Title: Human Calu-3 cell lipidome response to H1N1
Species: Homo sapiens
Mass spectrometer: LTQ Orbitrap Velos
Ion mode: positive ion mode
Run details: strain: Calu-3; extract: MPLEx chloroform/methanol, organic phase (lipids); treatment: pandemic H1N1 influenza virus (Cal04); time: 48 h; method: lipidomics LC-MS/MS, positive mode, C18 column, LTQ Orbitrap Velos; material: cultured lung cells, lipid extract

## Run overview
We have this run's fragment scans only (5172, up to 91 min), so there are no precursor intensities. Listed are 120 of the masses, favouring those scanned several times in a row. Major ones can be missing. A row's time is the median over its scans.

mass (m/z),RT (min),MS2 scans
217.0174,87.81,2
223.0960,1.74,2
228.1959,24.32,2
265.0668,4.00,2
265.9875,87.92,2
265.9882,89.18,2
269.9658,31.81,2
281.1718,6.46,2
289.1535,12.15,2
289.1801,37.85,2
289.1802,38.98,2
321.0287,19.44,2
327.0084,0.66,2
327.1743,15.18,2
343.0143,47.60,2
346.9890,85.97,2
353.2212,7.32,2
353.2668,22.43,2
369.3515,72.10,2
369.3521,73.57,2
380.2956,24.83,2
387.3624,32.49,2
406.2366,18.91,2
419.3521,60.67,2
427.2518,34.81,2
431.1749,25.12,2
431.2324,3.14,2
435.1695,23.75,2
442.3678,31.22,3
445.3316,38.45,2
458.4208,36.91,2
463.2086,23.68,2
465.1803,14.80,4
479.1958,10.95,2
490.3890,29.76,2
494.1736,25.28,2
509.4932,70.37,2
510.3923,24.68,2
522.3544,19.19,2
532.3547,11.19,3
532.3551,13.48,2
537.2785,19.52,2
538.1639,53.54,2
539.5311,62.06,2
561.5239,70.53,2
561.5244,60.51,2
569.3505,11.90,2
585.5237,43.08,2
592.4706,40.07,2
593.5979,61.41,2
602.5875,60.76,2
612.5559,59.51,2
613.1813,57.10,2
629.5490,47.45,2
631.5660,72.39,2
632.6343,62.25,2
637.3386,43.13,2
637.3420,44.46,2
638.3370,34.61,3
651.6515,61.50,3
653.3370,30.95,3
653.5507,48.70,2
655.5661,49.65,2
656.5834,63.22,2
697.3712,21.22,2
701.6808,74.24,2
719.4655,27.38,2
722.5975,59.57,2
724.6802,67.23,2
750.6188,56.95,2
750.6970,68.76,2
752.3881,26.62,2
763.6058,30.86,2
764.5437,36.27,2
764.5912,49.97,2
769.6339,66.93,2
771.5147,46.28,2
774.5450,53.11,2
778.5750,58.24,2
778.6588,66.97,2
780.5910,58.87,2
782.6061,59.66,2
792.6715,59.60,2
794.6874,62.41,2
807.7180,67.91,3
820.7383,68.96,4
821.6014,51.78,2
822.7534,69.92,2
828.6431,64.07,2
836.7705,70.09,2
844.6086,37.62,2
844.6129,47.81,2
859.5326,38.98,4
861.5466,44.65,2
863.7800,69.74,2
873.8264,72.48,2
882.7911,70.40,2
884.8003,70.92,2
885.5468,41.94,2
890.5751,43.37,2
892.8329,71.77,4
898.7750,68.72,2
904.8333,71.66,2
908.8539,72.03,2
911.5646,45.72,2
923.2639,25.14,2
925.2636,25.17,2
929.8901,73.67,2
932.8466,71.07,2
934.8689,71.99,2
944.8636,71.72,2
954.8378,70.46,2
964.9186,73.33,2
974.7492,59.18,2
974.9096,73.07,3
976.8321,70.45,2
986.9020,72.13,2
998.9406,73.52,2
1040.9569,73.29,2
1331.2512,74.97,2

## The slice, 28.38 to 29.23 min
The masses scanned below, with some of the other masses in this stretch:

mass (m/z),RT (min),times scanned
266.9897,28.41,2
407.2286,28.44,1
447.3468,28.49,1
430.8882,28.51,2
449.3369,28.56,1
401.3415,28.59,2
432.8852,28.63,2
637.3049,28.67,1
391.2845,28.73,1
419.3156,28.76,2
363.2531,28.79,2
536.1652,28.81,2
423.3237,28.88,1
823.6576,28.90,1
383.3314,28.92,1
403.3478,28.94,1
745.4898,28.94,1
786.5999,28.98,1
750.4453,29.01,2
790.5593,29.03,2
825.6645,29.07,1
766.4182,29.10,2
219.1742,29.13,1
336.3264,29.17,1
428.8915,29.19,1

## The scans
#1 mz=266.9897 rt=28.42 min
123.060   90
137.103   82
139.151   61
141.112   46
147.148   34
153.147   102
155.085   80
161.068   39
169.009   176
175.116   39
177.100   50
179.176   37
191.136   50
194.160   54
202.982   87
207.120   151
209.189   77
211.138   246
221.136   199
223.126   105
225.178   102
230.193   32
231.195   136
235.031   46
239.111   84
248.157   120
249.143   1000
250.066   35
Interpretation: Reads as inorganic or metal-containing ion. This scan alone may not settle the call. Confidence 0.78.

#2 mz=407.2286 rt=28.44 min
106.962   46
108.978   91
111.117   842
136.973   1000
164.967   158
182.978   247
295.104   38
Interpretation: C20H39O4S2+; most likely C20H38O4S2 as [M+H]+. No structure assigned. Confidence 0.97.
Annotated peaks: 106.962 = C2H3OS2+; 108.978 = C2H5OS2+; 111.117 = C8H15+; 136.973 = C3H5O2S2+; 164.967 = C4H5O3S2+; 182.978 = C4H7O4S2+
Possible structures for C20H38O4S2 [M+H]+ (probability): CCCCC(CC)COC(=O)CSSCC(=O)OCC(CC)CCCC, p=0.14; CC(C)CCCCCOC(=O)CSSCC(=O)OCCCCCC(C)C, p=0.12; octyl 2-[(2-octoxy-2-oxoethyl)disulfanyl]acetate, CCCCCCCCOC(=O)CSSCC(=O)OCCCCCCCC, p=0.06; not listed, p=0.68

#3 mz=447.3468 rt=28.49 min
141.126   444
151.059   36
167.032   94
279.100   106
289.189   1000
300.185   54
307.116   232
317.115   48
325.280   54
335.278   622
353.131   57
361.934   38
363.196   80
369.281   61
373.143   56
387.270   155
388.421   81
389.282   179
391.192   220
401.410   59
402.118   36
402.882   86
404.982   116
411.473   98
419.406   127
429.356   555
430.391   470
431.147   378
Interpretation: Tentative composition C28H47O4+. Some main peaks are unassigned, so the spectrum may be mixed.

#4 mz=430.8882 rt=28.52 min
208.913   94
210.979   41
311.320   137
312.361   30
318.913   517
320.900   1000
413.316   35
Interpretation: Reads as inorganic or metal-containing ion. This scan alone may not settle the call. Confidence 0.78.

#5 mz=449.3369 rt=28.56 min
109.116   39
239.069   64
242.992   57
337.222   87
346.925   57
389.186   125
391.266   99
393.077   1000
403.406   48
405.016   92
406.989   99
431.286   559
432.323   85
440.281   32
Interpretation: Tentative composition C26H45N2O4+. This scan alone may not settle the call. Some main peaks are unassigned, so the spectrum may be mixed.

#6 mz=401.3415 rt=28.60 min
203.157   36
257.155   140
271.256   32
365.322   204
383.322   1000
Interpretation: The ion is C27H45O2+. This scan alone may not settle the call. Some main peaks are unassigned, so the spectrum may be mixed.

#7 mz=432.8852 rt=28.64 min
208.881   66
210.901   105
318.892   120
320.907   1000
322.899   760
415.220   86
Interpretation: Reads as inorganic or metal-containing ion. Confidence 0.80.

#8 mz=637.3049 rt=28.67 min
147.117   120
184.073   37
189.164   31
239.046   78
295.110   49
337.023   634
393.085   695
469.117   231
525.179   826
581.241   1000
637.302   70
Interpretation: Tentative composition C33H51O8P2+. Confidence 0.58.
Annotated peaks: 147.117 = C11H15+; 239.046 = C11H12O4P+; 295.110 = C15H20O4P+; 337.023 = C11H15O8P2+; 393.085 = C15H23O8P2+; 469.117 = C21H27O8P2+; 525.179 = C25H35O8P2+; 581.241 = C29H43O8P2+; 637.302 = C33H51O8P2+ (precursor)
Possible structures for C33H50O8P2 [M+H]+ (probability): CC(C)(C)c1ccc(OP2(=O)OCC3(CO2)COP(=O)(Oc2ccc(C(C)(C)C)cc2C(C)(C)C)OC3)c(C(C)(C)C)c1, p=0.28; not listed, p=0.72

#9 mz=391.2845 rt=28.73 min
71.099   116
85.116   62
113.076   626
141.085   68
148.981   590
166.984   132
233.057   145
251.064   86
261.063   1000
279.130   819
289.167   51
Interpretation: Tentative composition C24H39O4+. This scan alone may not settle the call. Some main peaks are unassigned, so the spectrum may be mixed.

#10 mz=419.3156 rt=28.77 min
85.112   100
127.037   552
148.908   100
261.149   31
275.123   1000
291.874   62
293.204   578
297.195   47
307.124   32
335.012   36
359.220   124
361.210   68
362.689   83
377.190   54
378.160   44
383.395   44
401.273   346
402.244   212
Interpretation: The ion is C26H43O4+. This scan alone may not settle the call. Some main peaks are unassigned, so the spectrum may be mixed.

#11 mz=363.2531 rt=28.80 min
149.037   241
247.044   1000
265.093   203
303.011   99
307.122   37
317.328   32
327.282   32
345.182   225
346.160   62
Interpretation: The ion is C22H35O4+. This scan alone may not settle the call. Some main peaks are unassigned, so the spectrum may be mixed.

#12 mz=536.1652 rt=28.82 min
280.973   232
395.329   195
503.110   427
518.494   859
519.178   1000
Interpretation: Reads as siloxane background ion. This scan alone may not settle the call. Confidence 0.93.

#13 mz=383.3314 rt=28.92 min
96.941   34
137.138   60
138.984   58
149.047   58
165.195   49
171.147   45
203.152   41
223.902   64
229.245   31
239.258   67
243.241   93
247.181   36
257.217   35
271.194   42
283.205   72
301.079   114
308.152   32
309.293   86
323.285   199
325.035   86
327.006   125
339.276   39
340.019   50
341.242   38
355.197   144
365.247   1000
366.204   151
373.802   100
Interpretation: Tentative composition C27H43O+. This ion alone may not settle the call.

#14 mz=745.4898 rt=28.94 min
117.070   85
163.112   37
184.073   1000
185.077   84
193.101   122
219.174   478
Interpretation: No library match. Ranked ion formulas (unconfirmed): C35H75N2O10P2+ 0.27. Fragments with one fitting formula: 117.070 C9H9+.

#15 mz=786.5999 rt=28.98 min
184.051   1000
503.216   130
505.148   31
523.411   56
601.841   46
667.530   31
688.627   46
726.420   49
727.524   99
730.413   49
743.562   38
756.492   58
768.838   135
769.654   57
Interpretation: Tentative composition C44H85NO8P+. Confidence 0.73. Class: Glycerophospholipids.
Annotated peaks: 184.051 = C12H8O2+•; 523.411 = C28H60O6P+; 688.627 = C44H82NO4+; 727.524 = C41H76O8P+

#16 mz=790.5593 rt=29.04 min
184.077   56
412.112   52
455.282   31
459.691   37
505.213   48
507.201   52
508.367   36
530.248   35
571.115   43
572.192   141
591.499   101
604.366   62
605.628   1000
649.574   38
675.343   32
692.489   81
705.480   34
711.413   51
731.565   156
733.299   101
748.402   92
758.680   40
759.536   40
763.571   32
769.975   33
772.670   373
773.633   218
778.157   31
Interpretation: Tentative composition C42H81NO10P+.

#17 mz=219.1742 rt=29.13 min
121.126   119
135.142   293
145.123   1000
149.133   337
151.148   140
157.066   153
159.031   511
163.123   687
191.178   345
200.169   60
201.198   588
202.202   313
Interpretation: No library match. No formula scored well. Mass differences fit CO to 191.178. Fragments with one fitting formula: 163.123 C10H15N2+, 151.148 C11H19+, 149.133 C11H17+.

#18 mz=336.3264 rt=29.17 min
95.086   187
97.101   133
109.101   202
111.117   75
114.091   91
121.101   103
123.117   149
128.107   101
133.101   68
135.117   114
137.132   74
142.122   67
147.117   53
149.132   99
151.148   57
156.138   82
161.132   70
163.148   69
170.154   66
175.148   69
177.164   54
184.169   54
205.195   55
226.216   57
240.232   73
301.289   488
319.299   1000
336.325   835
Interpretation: Tentatively the lipid FA 22:2 amide (C22H41NO, [M+H]+). Confidence 0.63.
Annotated peaks: 95.086 = C7H11+; 97.101 = C7H13+; 109.101 = C8H13+; 111.117 = C8H15+; 114.091 = C6H12NO+; 121.101 = C9H13+; 123.117 = C9H15+; 128.107 = C7H14NO+; 133.101 = C10H13+; 135.117 = C10H15+; 137.132 = C10H17+; 142.122 = C8H16NO+; 147.117 = C11H15+; 149.132 = C11H17+; 151.148 = C11H19+; 156.138 = C9H18NO+; 161.132 = C12H17+; 163.148 = C12H19+; 170.154 = C10H20NO+; 175.148 = C13H19+; 177.164 = C13H21+; 184.169 = C11H22NO+; 205.195 = C15H25+; 226.216 = C14H28NO+; 240.232 = C15H30NO+; 301.289 = C22H37+; 319.299 = C22H39O+; 336.325 = C22H42NO+ (precursor)

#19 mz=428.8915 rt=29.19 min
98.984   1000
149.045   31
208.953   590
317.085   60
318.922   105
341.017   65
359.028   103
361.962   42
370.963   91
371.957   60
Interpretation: [M+H]+ of C9H15Cl6O4P; probably Tris(1,3-dichloro-2-propyl) phosphate, O=P(OC(CCl)CCl)(OC(CCl)CCl)OC(CCl)CCl or a near isomer. Confidence 0.77. Class: Organic phosphoric acids and derivatives.
Annotated peaks: 208.953 = C3H8Cl2O4P+
Possible structures for C9H15Cl6O4P [M+H]+ (probability): Tris(1,3-dichloro-2-propyl) phosphate, O=P(OC(CCl)CCl)(OC(CCl)CCl)OC(CCl)CCl, p=0.40; not listed, p=0.60

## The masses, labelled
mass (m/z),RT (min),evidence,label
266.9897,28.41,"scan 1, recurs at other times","probably an inorganic or metal-containing ion (perhaps background, or a peak's tail)"
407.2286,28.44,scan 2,probably C20H38O4S2 [M+H]+
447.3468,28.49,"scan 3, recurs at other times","tentatively C28H47O4+ (the spectrum may be mixed) (perhaps background, or a peak's tail)"
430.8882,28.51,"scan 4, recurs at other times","probably an inorganic or metal-containing ion (perhaps background, or a peak's tail)"
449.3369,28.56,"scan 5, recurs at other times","tentatively C26H45N2O4+ (the spectrum may be mixed) (perhaps background, or a peak's tail)"
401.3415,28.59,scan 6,probably C27H45O2+ (the spectrum may be mixed)
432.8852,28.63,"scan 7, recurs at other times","probably an inorganic or metal-containing ion (perhaps background, or a peak's tail)"
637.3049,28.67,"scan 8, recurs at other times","tentatively C33H51O8P2+ (perhaps background, or a peak's tail)"
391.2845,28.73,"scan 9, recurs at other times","tentatively C24H39O4+ (the spectrum may be mixed) (perhaps background, or a peak's tail)"
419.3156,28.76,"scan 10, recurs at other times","probably C26H43O4+ (the spectrum may be mixed) (perhaps background, or a peak's tail)"
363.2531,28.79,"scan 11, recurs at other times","probably C22H35O4+ (the spectrum may be mixed) (perhaps background, or a peak's tail)"
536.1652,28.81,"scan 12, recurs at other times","probably a siloxane background ion (perhaps background, or a peak's tail)"
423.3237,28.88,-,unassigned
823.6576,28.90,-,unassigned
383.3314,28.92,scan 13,tentatively C27H43O+
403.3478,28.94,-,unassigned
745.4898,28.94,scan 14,unassigned
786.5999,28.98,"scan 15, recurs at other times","tentatively C44H85NO8P+ (perhaps background, or a peak's tail)"
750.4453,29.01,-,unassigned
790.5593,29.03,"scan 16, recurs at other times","tentatively C42H81NO10P+ (perhaps background, or a peak's tail)"
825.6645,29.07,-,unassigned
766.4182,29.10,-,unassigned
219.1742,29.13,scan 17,unassigned
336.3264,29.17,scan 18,"tentatively FA 22:2 amide, C22H41NO [M+H]+, usually a lab contaminant"
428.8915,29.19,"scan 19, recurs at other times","likely Tris(1,3-dichloro-2-propyl) phosphate or an isomer, C9H15Cl6O4P [M+H]+, usually a lab contaminant (perhaps background, or a peak's tail)"